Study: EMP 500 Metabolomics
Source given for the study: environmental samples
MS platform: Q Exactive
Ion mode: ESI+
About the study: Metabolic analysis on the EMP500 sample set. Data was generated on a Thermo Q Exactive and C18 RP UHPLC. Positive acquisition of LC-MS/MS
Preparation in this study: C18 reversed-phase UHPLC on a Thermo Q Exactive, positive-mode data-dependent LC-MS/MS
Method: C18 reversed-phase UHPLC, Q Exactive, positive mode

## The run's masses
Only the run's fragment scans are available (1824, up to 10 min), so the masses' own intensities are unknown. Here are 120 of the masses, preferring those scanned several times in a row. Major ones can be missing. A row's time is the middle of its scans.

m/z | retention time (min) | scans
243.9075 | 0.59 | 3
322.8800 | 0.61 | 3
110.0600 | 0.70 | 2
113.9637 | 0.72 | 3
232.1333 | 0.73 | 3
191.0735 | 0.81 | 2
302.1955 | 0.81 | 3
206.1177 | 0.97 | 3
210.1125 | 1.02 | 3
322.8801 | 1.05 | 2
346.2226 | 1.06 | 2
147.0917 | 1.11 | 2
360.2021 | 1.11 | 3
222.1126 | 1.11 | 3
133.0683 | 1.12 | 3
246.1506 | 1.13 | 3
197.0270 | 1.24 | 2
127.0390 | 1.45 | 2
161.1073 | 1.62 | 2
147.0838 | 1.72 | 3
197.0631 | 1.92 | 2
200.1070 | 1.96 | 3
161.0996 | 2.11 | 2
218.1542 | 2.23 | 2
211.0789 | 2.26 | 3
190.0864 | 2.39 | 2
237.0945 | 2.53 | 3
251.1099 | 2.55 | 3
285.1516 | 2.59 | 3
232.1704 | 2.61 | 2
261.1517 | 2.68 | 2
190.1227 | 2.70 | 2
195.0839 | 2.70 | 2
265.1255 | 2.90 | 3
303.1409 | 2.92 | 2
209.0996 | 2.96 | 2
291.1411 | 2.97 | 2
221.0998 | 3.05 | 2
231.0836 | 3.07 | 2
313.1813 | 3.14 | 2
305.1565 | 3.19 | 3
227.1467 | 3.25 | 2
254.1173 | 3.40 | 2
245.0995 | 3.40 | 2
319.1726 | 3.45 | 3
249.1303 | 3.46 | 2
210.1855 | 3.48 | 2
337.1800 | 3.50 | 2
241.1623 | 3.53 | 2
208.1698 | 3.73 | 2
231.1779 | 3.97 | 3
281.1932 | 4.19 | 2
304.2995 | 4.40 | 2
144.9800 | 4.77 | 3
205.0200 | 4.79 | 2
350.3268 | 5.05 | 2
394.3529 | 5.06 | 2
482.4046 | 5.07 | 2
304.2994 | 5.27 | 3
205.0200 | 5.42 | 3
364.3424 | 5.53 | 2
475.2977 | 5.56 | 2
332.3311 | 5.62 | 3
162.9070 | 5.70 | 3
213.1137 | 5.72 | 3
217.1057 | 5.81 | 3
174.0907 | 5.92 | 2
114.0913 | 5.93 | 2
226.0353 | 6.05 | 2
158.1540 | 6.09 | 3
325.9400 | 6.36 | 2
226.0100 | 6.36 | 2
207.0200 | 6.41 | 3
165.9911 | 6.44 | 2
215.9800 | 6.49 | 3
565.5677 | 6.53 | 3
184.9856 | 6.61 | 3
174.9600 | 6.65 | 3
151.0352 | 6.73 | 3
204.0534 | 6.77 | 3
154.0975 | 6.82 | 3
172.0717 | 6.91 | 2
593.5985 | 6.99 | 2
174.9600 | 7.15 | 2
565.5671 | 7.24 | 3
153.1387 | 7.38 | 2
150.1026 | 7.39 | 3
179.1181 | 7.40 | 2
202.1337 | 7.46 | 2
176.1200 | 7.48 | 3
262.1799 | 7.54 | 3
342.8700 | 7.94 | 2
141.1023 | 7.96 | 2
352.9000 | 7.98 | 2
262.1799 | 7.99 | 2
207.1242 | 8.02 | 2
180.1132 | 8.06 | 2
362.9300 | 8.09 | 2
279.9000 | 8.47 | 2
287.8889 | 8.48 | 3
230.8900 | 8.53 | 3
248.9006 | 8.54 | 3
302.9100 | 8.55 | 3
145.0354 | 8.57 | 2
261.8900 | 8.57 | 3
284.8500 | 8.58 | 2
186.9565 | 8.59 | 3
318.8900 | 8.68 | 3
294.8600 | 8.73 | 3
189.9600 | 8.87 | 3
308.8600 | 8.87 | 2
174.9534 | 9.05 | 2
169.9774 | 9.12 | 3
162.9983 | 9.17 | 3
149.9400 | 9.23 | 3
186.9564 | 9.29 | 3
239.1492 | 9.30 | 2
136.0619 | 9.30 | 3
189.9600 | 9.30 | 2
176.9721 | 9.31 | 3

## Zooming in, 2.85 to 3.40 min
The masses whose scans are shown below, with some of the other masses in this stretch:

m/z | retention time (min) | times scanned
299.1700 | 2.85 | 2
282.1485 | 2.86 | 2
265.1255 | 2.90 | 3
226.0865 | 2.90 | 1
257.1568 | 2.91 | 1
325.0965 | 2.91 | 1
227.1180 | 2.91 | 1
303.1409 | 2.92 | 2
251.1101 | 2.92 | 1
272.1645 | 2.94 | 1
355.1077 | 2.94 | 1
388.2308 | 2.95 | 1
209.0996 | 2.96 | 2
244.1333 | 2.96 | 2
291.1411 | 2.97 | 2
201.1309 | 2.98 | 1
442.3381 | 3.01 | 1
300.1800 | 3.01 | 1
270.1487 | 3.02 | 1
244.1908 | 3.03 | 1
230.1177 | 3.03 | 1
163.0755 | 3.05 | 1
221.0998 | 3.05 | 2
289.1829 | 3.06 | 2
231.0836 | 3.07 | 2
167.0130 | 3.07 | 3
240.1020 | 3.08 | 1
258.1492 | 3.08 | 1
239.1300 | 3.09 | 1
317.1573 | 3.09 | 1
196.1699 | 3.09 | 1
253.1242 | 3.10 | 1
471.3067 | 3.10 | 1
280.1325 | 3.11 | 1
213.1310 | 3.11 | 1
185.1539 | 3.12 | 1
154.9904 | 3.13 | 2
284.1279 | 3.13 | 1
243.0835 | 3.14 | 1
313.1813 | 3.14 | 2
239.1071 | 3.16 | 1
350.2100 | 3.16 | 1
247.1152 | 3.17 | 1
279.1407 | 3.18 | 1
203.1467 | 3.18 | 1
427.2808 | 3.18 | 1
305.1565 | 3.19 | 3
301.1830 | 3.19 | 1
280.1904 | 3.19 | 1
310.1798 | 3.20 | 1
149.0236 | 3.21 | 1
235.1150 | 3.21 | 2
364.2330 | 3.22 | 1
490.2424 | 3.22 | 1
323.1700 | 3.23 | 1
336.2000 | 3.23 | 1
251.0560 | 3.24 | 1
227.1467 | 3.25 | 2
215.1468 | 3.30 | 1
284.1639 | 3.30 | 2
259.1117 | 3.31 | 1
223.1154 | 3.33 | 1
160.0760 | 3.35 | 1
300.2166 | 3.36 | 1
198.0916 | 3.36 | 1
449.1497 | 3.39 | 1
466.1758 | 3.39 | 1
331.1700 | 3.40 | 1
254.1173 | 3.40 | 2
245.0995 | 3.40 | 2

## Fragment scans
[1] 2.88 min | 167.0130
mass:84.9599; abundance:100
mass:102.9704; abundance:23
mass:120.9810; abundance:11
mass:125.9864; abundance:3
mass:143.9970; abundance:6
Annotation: Reads as inorganic or metal-containing ion. (p = 0.80)

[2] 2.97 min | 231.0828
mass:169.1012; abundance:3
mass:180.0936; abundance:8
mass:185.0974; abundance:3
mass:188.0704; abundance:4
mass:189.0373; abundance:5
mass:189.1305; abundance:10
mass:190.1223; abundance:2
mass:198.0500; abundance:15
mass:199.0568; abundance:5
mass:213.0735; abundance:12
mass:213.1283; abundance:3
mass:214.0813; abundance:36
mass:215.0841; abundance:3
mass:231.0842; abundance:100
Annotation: Likely formula C14H14OS ([M+H]+, ion C14H15OS+). (p = 0.83).
Peaks:
- 231.0842 precursor
- 214.0813 C14H14S+•
- 213.0735 C14H13S+
- 199.0568 C13H11S+
- 198.0500 C13H10S+•
- 189.0373 C11H9OS+
- 185.0974 C13H13O+
- 180.0936 C14H12+•
- 169.1012 C13H13+

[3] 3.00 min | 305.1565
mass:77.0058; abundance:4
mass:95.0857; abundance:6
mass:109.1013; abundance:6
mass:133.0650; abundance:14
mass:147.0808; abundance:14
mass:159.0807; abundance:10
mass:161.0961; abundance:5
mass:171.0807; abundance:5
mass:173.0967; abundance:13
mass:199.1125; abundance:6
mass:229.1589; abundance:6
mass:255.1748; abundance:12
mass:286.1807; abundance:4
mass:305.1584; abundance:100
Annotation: Composition C12H26NaO7+; not identified further. This ion alone may not settle the call.

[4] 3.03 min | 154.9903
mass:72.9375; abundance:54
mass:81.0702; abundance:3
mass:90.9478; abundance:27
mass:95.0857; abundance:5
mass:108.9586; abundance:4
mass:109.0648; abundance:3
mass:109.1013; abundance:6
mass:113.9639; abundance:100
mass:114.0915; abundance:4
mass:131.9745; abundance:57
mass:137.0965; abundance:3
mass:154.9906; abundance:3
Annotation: Reads as inorganic or metal-containing ion. (p = 0.80)

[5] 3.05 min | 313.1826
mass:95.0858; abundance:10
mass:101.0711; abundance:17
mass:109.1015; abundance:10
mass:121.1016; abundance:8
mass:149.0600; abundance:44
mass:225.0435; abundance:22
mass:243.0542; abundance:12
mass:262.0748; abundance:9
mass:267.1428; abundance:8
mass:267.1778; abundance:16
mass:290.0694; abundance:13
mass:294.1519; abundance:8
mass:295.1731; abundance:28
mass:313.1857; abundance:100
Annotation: Losses from the precursor: H2O to 295.1731, CH2O2 to 267.1778. Low-mass fragments fit 121.1016 C9H13+, 109.1015 C8H13+, 101.0711 C4H9N2O+, 95.0858 C7H11+.

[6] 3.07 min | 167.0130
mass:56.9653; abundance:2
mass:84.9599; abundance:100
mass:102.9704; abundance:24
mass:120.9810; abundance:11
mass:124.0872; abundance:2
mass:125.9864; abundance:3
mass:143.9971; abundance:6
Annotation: Reads as inorganic or metal-containing ion. (p = 0.80)

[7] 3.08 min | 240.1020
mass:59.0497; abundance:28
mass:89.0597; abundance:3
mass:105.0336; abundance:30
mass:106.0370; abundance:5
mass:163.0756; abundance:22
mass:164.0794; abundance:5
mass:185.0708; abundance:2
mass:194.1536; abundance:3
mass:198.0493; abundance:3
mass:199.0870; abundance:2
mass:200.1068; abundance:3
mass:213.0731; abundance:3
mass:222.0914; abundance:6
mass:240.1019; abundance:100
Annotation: Likely formula C15H13NO2 ([M+H]+, ion C15H14NO2+). (p = 0.80).
Peaks:
- 240.1019 precursor
- 222.0914 C15H12NO+
- 163.0756 C10H11O2+
- 105.0336 C7H5O+
- 59.0497 C3H7O+

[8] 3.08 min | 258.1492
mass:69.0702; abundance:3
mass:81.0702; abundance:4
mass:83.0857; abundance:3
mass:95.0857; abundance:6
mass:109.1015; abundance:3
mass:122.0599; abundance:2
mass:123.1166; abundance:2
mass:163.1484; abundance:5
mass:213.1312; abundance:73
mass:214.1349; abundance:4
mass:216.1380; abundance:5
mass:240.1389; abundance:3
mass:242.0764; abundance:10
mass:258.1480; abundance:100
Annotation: Ion formula probably C16H20NO2+. The call may need more than this one scan.

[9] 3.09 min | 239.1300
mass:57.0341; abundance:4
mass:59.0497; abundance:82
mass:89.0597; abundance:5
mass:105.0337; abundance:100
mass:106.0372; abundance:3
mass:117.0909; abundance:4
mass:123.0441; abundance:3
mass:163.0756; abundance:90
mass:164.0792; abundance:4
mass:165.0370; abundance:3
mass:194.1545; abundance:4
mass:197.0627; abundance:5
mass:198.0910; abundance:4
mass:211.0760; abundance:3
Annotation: Low-mass fragments fit 89.0597 C4H9O2+, 59.0497 C3H7O+.

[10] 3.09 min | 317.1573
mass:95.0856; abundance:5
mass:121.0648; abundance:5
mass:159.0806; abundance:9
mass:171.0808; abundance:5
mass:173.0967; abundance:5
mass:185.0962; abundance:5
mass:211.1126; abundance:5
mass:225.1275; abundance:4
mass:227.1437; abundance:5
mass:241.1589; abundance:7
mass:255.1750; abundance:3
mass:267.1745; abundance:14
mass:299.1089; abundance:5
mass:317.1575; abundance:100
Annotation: Probably not a sample metabolite as such: calcium adduct ion, CaC15H30O2Cl+. (p = 0.53)

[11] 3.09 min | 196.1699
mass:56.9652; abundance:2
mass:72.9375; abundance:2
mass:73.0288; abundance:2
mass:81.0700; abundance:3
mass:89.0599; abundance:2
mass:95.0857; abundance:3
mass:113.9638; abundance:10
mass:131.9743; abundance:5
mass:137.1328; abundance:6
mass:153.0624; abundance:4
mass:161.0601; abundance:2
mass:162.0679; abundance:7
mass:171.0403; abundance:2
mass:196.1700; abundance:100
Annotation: Ion formula probably C12H22NO+.

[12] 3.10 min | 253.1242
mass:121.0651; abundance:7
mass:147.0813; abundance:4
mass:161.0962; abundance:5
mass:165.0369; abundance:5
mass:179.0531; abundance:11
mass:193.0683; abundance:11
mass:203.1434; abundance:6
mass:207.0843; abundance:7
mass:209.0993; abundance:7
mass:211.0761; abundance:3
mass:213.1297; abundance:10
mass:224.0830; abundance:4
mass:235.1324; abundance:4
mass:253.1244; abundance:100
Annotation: Low-mass fragments fit 121.0651 C8H9O+.

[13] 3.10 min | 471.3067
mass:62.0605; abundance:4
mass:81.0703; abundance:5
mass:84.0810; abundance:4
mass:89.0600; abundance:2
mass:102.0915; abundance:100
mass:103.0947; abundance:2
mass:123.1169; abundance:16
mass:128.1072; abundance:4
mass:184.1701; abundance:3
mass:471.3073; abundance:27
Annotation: Ion formula probably C24H43N2O7+. (p = 0.80).
Peaks:
- 471.3073 precursor
- 128.1072 C7H14NO+
- 123.1169 C9H15+
- 102.0915 C5H12NO+
- 81.0703 C6H9+

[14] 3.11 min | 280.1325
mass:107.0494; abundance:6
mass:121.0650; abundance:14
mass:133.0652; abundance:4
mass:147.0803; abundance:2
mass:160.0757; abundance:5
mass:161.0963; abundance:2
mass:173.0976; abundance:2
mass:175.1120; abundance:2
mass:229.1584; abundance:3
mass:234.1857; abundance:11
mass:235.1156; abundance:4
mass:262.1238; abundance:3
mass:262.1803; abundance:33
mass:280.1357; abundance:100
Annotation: Low-mass fragments fit 107.0494 C7H7O+.

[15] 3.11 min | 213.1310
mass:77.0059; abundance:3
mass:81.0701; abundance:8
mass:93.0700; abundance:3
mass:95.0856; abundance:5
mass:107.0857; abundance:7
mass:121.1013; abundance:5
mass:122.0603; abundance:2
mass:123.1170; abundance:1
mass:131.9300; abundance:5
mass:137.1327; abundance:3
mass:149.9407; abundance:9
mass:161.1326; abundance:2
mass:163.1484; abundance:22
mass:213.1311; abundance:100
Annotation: Likely formula C12H20OS ([M+H]+, ion C12H21OS+). This scan alone may not settle the call. (p = 0.71).
Peaks:
- 213.1311 precursor
- 163.1484 C12H19+
- 161.1326 C12H17+
- 137.1327 C10H17+
- 123.1170 C9H15+
- 121.1013 C9H13+
- 107.0857 C8H11+
- 95.0856 C7H11+
- 93.0700 C7H9+
- 81.0701 C6H9+
- 77.0059 C2H5OS+

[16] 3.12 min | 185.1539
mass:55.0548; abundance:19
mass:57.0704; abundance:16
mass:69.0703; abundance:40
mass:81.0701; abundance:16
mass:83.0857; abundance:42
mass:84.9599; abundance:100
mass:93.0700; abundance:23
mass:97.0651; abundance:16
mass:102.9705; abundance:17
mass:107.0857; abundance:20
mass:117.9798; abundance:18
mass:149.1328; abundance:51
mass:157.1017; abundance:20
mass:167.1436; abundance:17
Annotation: Composition C11H21O2+; not identified further. (p = 1.00).
Peaks:
- 167.1436 C11H19O+
- 149.1328 C11H17+
- 107.0857 C8H11+
- 97.0651 C6H9O+
- 93.0700 C7H9+
- 83.0857 C6H11+
- 81.0701 C6H9+
- 69.0703 C5H9+
- 57.0704 C4H9+
- 55.0548 C4H7+

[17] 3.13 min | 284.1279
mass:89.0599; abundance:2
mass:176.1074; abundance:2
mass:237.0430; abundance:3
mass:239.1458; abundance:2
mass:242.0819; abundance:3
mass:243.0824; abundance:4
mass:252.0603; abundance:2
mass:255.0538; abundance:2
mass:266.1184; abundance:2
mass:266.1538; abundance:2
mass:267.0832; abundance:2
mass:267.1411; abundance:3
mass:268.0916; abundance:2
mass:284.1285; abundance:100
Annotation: Ion formula probably C17H18NO3+. The call may need more than this one scan.

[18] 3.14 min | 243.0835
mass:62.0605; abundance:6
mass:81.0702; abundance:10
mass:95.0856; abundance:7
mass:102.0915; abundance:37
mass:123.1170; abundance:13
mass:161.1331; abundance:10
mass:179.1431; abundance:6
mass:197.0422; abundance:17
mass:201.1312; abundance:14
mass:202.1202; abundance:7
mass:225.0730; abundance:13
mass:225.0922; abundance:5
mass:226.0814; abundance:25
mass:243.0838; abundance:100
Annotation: Likely formula C15H14OS ([M+H]+, ion C15H15OS+).

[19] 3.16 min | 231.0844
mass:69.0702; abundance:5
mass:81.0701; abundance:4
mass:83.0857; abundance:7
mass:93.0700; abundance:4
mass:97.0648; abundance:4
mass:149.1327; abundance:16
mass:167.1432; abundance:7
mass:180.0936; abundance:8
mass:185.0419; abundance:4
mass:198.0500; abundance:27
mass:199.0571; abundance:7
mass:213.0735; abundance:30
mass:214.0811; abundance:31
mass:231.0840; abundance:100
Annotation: Likely formula C14H14OS ([M+H]+, ion C14H15OS+). This scan alone may not settle the call. (p = 0.82).
Peaks:
- 231.0840 precursor
- 214.0811 C14H14S+•
- 213.0735 C14H13S+
- 199.0571 C13H11S+
- 198.0500 C13H10S+•
- 185.0419 C12H9S+
- 180.0936 C14H12+•
- 97.0648 C6H9O+
- 93.0700 C7H9+
- 83.0857 C6H11+
- 81.0701 C6H9+
- 69.0702 C5H9+

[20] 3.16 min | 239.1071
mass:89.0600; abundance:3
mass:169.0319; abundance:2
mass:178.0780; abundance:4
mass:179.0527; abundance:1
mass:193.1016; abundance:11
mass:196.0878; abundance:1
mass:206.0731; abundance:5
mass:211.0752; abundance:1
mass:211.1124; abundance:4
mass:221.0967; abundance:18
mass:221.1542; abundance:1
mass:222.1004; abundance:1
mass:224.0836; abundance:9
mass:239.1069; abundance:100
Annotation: Composition C16H15O2+; not identified further. (p = 1.00).
Peaks:
- 239.1069 precursor
- 224.0836 C15H12O2+•
- 221.0967 C16H13O+
- 211.1124 C15H15O+
- 211.0752 C14H11O2+
- 206.0731 C15H10O+•
- 193.1016 C15H13+
- 178.0780 C14H10+•

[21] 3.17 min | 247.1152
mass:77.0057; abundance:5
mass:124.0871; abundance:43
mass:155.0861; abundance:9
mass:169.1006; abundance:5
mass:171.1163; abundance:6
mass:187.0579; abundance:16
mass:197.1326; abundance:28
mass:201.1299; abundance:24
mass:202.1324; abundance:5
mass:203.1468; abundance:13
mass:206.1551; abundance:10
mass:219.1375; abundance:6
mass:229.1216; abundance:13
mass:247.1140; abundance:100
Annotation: Ion formula probably C15H19OS+. This ion alone may not settle the call.

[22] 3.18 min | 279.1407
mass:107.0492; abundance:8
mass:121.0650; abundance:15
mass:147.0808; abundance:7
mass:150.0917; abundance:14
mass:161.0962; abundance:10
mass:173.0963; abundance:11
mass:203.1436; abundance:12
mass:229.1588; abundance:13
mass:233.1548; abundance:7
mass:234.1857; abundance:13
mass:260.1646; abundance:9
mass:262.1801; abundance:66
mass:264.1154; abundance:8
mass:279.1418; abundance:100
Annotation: Low-mass fragments fit 121.0650 C8H9O+.

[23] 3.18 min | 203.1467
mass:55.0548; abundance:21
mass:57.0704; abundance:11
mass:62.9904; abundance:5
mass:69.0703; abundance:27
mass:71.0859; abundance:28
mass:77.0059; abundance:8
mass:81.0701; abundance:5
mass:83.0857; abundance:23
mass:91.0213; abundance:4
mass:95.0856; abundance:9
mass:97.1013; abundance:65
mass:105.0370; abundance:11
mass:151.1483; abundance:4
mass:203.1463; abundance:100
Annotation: Likely formula C11H22OS ([M+H]+, ion C11H23OS+). (p = 0.75).
Peaks:
- 203.1463 precursor
- 151.1483 C11H19+
- 105.0370 C4H9OS+
- 97.1013 C7H13+
- 95.0856 C7H11+
- 91.0213 C3H7OS+
- 83.0857 C6H11+
- 81.0701 C6H9+
- 77.0059 C2H5OS+
- 71.0859 C5H11+
- 69.0703 C5H9+
- 62.9904 CH3OS+
- 57.0704 C4H9+
- 55.0548 C4H7+

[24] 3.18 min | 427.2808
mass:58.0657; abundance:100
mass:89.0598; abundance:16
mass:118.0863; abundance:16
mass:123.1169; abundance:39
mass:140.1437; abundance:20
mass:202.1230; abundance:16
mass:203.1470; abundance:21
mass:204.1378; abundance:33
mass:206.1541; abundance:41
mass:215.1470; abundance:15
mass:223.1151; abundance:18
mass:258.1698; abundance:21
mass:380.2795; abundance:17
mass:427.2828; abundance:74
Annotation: Likely formula C22H38N2O6 ([M+H]+, ion C22H39N2O6+). This scan alone may not settle the call. (p = 0.70).
Peaks:
- 427.2828 precursor
- 258.1698 C13H24NO4+
- 206.1541 C13H20NO+
- 204.1378 C13H18NO+
- 202.1230 C13H16NO+
- 140.1437 C9H18N+
- 123.1169 C9H15+
- 118.0863 C5H12NO2+
- 58.0657 C3H8N+

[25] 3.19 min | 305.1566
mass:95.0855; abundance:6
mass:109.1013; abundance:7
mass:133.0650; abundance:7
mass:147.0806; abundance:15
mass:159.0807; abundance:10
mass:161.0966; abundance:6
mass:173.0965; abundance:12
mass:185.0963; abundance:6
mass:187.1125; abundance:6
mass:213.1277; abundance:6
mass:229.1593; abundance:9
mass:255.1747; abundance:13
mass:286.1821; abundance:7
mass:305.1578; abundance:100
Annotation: Composition C12H26NaO7+; not identified further. This ion alone may not settle the call.

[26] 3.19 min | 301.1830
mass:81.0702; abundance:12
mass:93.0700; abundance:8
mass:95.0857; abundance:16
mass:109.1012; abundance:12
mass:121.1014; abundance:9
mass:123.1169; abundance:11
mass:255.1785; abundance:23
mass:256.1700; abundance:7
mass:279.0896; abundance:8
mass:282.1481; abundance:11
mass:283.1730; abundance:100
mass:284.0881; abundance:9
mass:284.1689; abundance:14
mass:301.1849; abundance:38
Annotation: Formula candidates: C16H29O3S+ 0.85. If C16H29O3S+: peaks explained: 283.1730 C16H27O2S+, 255.1785 C15H27OS+, 123.1169 C9H15+, 121.1014 C9H13+, 109.1012 C8H13+, 95.0857 C7H11+, 93.0700 C7H9+, 81.0702 C6H9+. Losses from the precursor: H2O to 283.1730, CH2O2 to 255.1785.

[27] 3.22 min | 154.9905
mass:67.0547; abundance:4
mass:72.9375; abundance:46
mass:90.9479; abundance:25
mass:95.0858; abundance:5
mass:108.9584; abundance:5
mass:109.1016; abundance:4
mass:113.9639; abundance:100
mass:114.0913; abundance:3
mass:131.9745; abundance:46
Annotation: Reads as inorganic or metal-containing ion. (p = 0.80)

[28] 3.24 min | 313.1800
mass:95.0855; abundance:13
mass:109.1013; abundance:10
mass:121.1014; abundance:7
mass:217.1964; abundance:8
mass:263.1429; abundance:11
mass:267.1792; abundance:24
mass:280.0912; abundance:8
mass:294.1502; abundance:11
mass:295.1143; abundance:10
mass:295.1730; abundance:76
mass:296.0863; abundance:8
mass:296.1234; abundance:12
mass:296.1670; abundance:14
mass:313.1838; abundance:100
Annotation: Low-mass fragments fit 121.1014 C9H13+, 109.1013 C8H13+, 95.0855 C7H11+.

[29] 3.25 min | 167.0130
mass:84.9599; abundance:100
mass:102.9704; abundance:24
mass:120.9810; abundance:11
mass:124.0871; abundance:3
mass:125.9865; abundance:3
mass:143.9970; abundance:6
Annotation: Reads as inorganic or metal-containing ion. (p = 0.80)

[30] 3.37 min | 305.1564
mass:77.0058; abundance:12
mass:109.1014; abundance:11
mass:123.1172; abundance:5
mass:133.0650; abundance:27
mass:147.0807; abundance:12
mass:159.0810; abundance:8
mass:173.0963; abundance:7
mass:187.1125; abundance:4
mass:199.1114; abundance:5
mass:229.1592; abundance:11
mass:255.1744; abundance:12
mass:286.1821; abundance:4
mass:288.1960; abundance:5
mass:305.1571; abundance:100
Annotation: Composition C12H26NaO7+; not identified further. This ion alone may not settle the call.

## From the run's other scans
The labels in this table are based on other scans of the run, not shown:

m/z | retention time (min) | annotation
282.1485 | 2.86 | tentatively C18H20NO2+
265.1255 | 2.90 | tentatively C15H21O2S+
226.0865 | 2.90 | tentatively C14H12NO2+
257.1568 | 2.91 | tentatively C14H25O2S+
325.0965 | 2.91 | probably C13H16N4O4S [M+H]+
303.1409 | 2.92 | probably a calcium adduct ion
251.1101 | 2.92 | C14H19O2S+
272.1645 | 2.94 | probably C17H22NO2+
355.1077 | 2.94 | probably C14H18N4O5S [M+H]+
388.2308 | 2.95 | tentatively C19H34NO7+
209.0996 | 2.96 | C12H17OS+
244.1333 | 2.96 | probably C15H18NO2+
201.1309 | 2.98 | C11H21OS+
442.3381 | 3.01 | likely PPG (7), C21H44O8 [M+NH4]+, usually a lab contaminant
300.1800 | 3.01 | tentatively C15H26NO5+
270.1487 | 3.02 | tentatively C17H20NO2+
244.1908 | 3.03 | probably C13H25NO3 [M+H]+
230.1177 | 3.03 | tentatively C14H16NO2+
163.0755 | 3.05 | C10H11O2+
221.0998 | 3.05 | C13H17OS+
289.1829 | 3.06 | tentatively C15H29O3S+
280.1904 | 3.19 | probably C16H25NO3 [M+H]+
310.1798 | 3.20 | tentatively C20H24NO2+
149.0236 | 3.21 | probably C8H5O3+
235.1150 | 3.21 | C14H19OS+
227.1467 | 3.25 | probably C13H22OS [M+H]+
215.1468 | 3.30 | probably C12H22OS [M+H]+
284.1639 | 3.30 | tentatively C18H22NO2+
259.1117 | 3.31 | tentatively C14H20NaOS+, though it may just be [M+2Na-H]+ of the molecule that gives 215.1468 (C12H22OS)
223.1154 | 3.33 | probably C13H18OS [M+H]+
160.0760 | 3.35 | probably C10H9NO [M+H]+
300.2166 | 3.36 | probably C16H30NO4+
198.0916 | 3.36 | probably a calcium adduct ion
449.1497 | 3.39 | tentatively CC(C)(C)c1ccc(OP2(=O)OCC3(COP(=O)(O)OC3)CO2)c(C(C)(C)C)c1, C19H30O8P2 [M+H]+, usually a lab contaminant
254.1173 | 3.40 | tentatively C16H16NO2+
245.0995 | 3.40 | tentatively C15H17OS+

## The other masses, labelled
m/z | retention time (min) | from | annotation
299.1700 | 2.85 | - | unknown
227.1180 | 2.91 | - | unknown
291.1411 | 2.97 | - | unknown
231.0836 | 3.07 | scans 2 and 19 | probably C14H14OS [M+H]+
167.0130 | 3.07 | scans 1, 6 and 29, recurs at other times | probably an inorganic or metal-containing ion (perhaps background, or a peak's tail)
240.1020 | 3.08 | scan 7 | probably C15H13NO2 [M+H]+
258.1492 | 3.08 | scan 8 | tentatively C16H20NO2+
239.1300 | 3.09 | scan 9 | unknown
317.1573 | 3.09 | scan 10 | probably a calcium adduct ion
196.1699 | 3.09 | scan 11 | tentatively C12H22NO+
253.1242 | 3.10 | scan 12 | unknown
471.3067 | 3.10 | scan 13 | tentatively C24H43N2O7+
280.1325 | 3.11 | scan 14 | unknown
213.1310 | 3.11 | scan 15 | probably C12H20OS [M+H]+
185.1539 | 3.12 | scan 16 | C11H21O2+
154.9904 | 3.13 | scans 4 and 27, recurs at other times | probably an inorganic or metal-containing ion (perhaps background, or a peak's tail)
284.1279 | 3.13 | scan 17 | tentatively C17H18NO3+
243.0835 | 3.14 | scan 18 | probably C15H14OS [M+H]+
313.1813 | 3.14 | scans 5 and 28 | unknown
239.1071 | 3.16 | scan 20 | C16H15O2+
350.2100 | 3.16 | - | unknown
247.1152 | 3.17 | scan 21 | tentatively C15H19OS+
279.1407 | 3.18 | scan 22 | unknown
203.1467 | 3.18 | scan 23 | probably C11H22OS [M+H]+
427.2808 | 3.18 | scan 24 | probably C22H38N2O6 [M+H]+
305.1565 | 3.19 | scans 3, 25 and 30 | probably C12H26NaO7+
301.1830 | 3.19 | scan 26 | unknown
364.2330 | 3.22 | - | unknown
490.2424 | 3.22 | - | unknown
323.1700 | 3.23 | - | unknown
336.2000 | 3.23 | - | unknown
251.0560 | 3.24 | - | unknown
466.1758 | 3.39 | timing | probably [M+NH4]+ of the molecule that gives 449.1497 (C19H30O8P2), usually a lab contaminant
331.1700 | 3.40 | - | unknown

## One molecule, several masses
- At 3.39 min, 2 masses probably come from one molecule, tentatively CC(C)(C)c1ccc(OP2(=O)OCC3(COP(=O)(O)OC3)CO2)c(C(C)(C)C)c1 (C19H30O8P2), usually a lab contaminant: 449.1497 [M+H]+ and 466.1758 [M+NH4]+.